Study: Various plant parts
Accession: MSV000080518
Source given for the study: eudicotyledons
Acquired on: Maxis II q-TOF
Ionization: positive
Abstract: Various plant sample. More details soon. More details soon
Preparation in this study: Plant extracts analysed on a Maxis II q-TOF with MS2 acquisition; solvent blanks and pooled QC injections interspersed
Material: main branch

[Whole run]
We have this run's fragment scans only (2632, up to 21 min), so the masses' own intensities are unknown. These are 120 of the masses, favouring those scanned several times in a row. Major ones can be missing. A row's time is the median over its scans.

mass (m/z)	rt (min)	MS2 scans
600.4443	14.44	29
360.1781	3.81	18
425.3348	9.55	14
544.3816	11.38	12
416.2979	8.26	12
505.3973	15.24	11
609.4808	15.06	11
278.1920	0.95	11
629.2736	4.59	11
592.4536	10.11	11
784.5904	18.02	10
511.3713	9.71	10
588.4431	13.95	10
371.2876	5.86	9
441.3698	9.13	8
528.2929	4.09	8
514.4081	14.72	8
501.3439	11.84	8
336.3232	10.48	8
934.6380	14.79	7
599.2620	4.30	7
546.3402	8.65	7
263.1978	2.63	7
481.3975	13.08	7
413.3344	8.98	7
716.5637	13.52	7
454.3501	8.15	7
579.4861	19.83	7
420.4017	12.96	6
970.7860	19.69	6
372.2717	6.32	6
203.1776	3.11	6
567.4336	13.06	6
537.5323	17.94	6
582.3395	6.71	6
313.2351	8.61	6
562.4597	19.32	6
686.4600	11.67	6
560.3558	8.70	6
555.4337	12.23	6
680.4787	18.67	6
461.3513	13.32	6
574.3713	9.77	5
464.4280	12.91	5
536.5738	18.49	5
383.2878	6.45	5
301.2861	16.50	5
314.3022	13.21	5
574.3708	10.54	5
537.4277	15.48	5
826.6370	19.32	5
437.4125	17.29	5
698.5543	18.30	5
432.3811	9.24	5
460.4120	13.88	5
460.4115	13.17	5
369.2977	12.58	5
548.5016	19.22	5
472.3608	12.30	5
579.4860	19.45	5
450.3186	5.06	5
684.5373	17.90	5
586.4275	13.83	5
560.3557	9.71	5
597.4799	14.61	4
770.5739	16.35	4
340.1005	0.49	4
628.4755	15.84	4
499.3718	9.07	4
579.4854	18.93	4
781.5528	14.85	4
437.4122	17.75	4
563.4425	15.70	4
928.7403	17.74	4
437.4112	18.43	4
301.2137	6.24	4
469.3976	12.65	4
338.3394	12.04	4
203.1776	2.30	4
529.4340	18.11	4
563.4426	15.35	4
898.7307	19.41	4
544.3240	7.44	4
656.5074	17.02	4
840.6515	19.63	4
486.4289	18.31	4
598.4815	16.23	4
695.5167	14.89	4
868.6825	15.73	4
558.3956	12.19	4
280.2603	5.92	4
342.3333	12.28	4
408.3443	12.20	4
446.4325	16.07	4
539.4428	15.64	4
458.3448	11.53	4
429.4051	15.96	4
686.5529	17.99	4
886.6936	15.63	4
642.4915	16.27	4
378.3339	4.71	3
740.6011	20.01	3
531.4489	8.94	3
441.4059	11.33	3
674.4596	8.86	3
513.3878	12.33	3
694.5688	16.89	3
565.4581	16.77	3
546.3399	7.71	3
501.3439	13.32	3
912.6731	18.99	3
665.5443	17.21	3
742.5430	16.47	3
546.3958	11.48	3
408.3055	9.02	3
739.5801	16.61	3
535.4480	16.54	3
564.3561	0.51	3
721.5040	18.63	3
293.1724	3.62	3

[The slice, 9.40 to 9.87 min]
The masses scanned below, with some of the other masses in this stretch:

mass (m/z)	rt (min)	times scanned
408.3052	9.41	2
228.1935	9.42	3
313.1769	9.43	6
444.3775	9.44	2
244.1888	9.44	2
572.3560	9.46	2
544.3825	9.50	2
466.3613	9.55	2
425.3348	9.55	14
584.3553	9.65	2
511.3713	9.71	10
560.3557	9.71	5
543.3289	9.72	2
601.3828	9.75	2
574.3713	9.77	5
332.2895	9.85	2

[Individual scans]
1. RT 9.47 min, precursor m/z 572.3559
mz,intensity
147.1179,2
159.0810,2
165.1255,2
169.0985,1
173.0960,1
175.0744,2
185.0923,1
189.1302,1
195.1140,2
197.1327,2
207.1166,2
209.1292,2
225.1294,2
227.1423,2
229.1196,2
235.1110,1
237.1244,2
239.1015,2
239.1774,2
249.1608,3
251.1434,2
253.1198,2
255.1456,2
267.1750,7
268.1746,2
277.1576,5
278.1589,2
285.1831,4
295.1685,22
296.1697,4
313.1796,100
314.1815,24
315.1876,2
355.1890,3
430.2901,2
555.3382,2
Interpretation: Ion formula probably C33H50NO7+.
Annotated peaks:
m/z 267.1750 C19H23O+
m/z 277.1576 C20H21O+
m/z 285.1831 C19H25O2+
m/z 295.1685 C20H23O2+
m/z 313.1796 C20H25O3+

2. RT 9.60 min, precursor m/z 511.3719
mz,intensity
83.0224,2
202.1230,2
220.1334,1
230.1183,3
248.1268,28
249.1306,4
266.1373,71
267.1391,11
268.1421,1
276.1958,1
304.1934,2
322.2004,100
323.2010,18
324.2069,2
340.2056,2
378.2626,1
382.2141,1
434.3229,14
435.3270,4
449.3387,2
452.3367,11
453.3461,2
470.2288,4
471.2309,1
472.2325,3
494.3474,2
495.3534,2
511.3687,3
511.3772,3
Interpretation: Ion formula probably C28H51N2O6+.
Annotated peaks:
m/z 248.1268 C14H18NO3+
m/z 266.1373 C14H20NO4+
m/z 322.2004 C18H28NO4+
m/z 434.3229 C26H44NO4+
m/z 452.3367 C26H46NO5+
m/z 511.3687 C28H51N2O6+ (precursor)
m/z 511.3772 C28H51N2O6+ (precursor)

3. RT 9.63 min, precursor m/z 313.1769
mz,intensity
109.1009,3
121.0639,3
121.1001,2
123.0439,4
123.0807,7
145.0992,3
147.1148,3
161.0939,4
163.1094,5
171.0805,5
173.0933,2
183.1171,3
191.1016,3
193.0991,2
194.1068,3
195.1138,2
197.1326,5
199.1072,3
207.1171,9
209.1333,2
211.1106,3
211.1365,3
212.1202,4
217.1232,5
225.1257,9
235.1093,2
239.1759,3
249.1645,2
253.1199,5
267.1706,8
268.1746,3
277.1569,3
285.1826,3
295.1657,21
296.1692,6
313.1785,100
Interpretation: Ion formula C20H25O3+; adduct and structure open. This scan alone may not settle the call.
Annotated peaks:
m/z 109.1009 C8H13+
m/z 121.0639 C8H9O+
m/z 121.1001 C9H13+
m/z 123.0439 C7H7O2+
m/z 123.0807 C8H11O+
m/z 145.0992 C11H13+
m/z 147.1148 C11H15+
m/z 161.0939 C11H13O+
m/z 171.0805 C12H11O+
m/z 183.1171 C14H15+
m/z 193.0991 C15H13+
m/z 197.1326 C15H17+
m/z 207.1171 C16H15+
m/z 209.1333 C16H17+
m/z 211.1106 C15H15O+
m/z 217.1232 C14H17O2+
m/z 225.1257 C16H17O+
m/z 235.1093 C17H15O+
m/z 249.1645 C19H21+
m/z 253.1199 C17H17O2+
m/z 267.1706 C19H23O+
m/z 277.1569 C20H21O+
m/z 285.1826 C19H25O2+
m/z 295.1657 C20H23O2+
m/z 313.1785 C20H25O3+ (precursor)

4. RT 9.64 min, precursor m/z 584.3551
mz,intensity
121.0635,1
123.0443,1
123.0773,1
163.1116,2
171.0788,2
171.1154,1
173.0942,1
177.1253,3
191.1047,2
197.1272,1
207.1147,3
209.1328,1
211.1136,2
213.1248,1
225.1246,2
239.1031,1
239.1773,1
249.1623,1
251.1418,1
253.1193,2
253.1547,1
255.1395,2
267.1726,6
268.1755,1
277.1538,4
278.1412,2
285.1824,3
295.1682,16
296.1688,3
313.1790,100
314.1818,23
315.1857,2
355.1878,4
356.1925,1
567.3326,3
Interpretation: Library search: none. Ranked ion formulas (unconfirmed): C29H50N3O9+ 0.21; C27H55NO10P+ 0.11; C32H51NNaO7+ 0.10.

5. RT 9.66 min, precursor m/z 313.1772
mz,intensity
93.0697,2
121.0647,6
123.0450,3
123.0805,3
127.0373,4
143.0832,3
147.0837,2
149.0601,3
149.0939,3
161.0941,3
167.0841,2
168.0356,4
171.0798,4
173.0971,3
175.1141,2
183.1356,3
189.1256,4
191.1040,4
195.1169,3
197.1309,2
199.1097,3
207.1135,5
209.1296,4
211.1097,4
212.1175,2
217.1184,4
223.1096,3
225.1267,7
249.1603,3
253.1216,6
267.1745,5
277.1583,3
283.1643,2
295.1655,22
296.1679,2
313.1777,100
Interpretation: Ion formula probably C20H25O3+.
Annotated peaks:
m/z 93.0697 C7H9+
m/z 121.0647 C8H9O+
m/z 123.0450 C7H7O2+
m/z 123.0805 C8H11O+
m/z 127.0373 C6H7O3+
m/z 149.0601 C9H9O2+
m/z 149.0939 C10H13O+
m/z 161.0941 C11H13O+
m/z 167.0841 C13H11+
m/z 171.0798 C12H11O+
m/z 173.0971 C12H13O+
m/z 183.1356 C11H19O2+
m/z 189.1256 C13H17O+
m/z 191.1040 C12H15O2+
m/z 195.1169 C15H15+
m/z 197.1309 C15H17+
m/z 199.1097 C14H15O+
m/z 209.1296 C16H17+
m/z 211.1097 C15H15O+
m/z 223.1096 C16H15O+
m/z 225.1267 C16H17O+
m/z 249.1603 C19H21+
m/z 253.1216 C17H17O2+
m/z 267.1745 C19H23O+
m/z 277.1583 C20H21O+
m/z 295.1655 C20H23O2+
m/z 313.1777 C20H25O3+ (precursor)

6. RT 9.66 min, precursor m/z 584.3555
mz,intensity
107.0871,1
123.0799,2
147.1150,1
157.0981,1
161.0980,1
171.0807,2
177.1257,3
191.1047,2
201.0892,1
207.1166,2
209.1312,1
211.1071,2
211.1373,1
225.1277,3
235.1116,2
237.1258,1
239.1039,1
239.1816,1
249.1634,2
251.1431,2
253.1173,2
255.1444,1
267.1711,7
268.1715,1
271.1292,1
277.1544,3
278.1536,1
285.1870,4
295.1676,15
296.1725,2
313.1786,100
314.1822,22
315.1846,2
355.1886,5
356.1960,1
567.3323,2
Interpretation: Ion formula probably C34H48NO7+. The selected precursor is its M+2 isotope peak.

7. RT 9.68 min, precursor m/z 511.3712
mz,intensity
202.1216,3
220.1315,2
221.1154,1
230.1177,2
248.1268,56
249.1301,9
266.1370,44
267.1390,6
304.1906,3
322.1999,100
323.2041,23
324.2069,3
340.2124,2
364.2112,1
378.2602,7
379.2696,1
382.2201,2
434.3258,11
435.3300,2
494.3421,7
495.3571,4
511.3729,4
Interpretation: Ion formula probably C28H51N2O6+.
Annotated peaks:
m/z 248.1268 C14H18NO3+
m/z 266.1370 C14H20NO4+
m/z 322.1999 C18H28NO4+
m/z 378.2602 C22H36NO4+
m/z 434.3258 C26H44NO4+
m/z 494.3421 C28H48NO6+
m/z 511.3729 C28H51N2O6+ (precursor)

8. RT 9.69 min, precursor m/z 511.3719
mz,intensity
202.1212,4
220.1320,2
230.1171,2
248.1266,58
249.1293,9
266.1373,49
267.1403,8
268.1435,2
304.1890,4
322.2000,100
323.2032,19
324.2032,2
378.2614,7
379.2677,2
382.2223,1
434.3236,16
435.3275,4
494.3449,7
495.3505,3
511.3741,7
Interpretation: Ion formula probably C28H51N2O6+.
Annotated peaks:
m/z 248.1266 C14H18NO3+
m/z 266.1373 C14H20NO4+
m/z 322.2000 C18H28NO4+
m/z 378.2614 C22H36NO4+
m/z 434.3236 C26H44NO4+
m/z 494.3449 C28H48NO6+
m/z 511.3741 C28H51N2O6+ (precursor)

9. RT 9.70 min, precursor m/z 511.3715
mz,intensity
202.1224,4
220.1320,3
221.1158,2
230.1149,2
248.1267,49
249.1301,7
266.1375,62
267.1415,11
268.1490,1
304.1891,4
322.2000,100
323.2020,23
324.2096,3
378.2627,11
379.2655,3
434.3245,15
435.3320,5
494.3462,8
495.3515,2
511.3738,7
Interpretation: Ion formula probably C28H51N2O6+.
Annotated peaks:
m/z 202.1224 C13H16NO+
m/z 248.1267 C14H18NO3+
m/z 266.1375 C14H20NO4+
m/z 322.2000 C18H28NO4+
m/z 378.2627 C22H36NO4+
m/z 434.3245 C26H44NO4+
m/z 494.3462 C28H48NO6+
m/z 511.3738 C28H51N2O6+ (precursor)

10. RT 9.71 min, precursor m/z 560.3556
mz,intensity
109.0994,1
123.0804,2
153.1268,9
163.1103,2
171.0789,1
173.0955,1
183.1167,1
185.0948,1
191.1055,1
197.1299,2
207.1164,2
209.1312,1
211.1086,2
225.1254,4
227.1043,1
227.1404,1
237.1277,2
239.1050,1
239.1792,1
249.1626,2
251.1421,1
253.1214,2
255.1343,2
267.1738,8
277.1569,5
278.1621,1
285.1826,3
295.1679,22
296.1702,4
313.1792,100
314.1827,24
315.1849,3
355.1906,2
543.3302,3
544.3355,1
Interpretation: Ion formula probably C32H50NO7+.
Annotated peaks:
m/z 153.1268 C10H17O+
m/z 267.1738 C19H23O+
m/z 277.1569 C20H21O+
m/z 295.1679 C20H23O2+
m/z 313.1792 C20H25O3+

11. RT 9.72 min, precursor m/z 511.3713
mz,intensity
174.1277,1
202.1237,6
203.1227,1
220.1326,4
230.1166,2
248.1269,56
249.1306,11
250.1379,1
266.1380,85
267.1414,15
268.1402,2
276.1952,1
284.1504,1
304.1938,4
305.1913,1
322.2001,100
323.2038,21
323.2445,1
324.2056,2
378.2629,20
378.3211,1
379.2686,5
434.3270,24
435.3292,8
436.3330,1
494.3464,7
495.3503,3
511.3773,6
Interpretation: Ion formula probably C28H51N2O6+.
Annotated peaks:
m/z 202.1237 C13H16NO+
m/z 248.1269 C14H18NO3+
m/z 266.1380 C14H20NO4+
m/z 322.2001 C18H28NO4+
m/z 378.2629 C22H36NO4+
m/z 434.3270 C26H44NO4+
m/z 494.3464 C28H48NO6+
m/z 511.3773 C28H51N2O6+ (precursor)

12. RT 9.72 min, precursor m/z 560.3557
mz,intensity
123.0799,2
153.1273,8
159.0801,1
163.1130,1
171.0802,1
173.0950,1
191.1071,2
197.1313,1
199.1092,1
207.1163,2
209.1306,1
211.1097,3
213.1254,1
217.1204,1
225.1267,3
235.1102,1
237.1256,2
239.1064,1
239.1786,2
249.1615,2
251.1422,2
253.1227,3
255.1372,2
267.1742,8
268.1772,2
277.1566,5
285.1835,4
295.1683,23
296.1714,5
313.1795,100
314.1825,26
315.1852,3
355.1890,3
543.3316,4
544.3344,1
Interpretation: Ion formula probably C32H50NO7+.
Annotated peaks:
m/z 153.1273 C10H17O+
m/z 267.1742 C19H23O+
m/z 277.1566 C20H21O+
m/z 285.1835 C19H25O2+
m/z 295.1683 C20H23O2+
m/z 313.1795 C20H25O3+
m/z 543.3316 C32H47O7+

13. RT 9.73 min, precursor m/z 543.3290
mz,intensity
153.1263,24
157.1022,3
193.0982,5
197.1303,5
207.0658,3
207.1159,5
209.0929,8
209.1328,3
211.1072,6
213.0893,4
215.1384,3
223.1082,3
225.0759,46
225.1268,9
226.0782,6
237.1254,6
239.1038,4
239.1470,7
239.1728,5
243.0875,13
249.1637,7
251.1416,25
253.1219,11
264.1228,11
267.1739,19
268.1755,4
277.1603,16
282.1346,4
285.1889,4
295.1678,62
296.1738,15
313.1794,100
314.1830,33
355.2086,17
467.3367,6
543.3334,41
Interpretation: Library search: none. Ranked ion formulas (unconfirmed): C30H48NaO7+ 0.15.

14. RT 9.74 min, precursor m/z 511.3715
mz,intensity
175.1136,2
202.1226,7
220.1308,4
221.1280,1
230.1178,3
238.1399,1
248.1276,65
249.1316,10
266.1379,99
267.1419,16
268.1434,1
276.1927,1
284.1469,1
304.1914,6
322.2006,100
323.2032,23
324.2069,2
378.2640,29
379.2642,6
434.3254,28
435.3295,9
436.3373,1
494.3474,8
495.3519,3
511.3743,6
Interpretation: Ion formula probably C28H51N2O6+.
Annotated peaks:
m/z 202.1226 C13H16NO+
m/z 220.1308 C13H18NO2+
m/z 248.1276 C14H18NO3+
m/z 266.1379 C14H20NO4+
m/z 322.2006 C18H28NO4+
m/z 378.2640 C22H36NO4+
m/z 379.2642 C26H35O2+
m/z 434.3254 C26H44NO4+
m/z 494.3474 C28H48NO6+
m/z 511.3743 C28H51N2O6+ (precursor)

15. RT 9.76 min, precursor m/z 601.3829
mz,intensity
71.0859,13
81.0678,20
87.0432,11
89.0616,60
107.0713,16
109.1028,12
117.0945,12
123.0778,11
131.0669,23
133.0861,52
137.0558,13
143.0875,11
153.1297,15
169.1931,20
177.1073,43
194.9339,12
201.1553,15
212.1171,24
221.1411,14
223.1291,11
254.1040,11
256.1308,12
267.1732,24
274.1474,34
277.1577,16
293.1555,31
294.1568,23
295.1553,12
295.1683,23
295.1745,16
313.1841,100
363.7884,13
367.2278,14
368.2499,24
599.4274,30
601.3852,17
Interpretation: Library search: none. No formula scored well. Small ions: 169.1931 C12H25+, 109.1028 C8H13+, 87.0432 C4H7O2+, 71.0859 C5H11+.

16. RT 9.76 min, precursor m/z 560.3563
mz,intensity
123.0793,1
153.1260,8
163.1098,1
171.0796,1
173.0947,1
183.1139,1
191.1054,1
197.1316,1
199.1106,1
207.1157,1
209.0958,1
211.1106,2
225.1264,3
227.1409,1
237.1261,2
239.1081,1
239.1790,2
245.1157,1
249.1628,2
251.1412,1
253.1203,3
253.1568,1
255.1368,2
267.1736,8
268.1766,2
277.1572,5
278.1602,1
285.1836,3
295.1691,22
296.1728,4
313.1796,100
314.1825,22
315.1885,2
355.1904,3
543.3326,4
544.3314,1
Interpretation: Ion formula probably C32H50NO7+.
Annotated peaks:
m/z 153.1260 C10H17O+
m/z 267.1736 C19H23O+
m/z 277.1572 C20H21O+
m/z 295.1691 C20H23O2+
m/z 313.1796 C20H25O3+

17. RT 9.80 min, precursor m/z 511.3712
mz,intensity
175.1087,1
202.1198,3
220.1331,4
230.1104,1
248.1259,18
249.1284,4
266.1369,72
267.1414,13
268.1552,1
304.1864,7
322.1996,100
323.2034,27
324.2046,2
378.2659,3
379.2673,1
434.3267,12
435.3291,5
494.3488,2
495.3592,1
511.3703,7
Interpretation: Ion formula probably C28H51N2O6+.
Annotated peaks:
m/z 248.1259 C14H18NO3+
m/z 266.1369 C14H20NO4+
m/z 322.1996 C18H28NO4+
m/z 434.3267 C26H44NO4+
m/z 511.3703 C28H51N2O6+ (precursor)

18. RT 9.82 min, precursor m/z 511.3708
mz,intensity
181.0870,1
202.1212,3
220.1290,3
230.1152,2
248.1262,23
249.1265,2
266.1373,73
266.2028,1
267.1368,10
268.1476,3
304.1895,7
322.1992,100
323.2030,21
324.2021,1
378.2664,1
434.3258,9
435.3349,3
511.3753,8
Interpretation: Ion formula probably C28H51N2O6+.
Annotated peaks:
m/z 248.1262 C14H18NO3+
m/z 266.1373 C14H20NO4+
m/z 267.1368 C18H19O2+
m/z 322.1992 C18H28NO4+
m/z 434.3258 C26H44NO4+
m/z 511.3753 C28H51N2O6+ (precursor)

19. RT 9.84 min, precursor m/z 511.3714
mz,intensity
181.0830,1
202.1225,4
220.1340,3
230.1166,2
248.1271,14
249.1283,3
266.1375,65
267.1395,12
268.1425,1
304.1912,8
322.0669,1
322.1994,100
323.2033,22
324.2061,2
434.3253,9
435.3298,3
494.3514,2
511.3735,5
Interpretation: Ion formula probably C28H51N2O6+.
Annotated peaks:
m/z 248.1271 C14H18NO3+
m/z 266.1375 C14H20NO4+
m/z 322.1994 C18H28NO4+
m/z 434.3253 C26H44NO4+
m/z 511.3735 C28H51N2O6+ (precursor)

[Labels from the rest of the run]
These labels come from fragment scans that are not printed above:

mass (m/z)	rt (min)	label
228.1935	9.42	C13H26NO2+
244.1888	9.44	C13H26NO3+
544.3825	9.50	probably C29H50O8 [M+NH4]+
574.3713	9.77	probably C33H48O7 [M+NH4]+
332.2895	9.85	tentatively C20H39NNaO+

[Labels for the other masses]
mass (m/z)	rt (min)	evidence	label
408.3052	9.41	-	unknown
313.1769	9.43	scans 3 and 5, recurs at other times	probably C20H25O3+ (perhaps background, or a peak's tail)
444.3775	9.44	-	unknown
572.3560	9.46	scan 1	tentatively C33H50NO7+
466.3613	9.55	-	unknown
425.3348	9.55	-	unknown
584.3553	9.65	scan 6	perhaps an isotope peak of C34H48NO7+
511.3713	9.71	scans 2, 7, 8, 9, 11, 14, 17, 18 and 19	tentatively C28H51N2O6+
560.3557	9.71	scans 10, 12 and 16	tentatively C32H50NO7+
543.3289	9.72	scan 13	unknown
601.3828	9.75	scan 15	unknown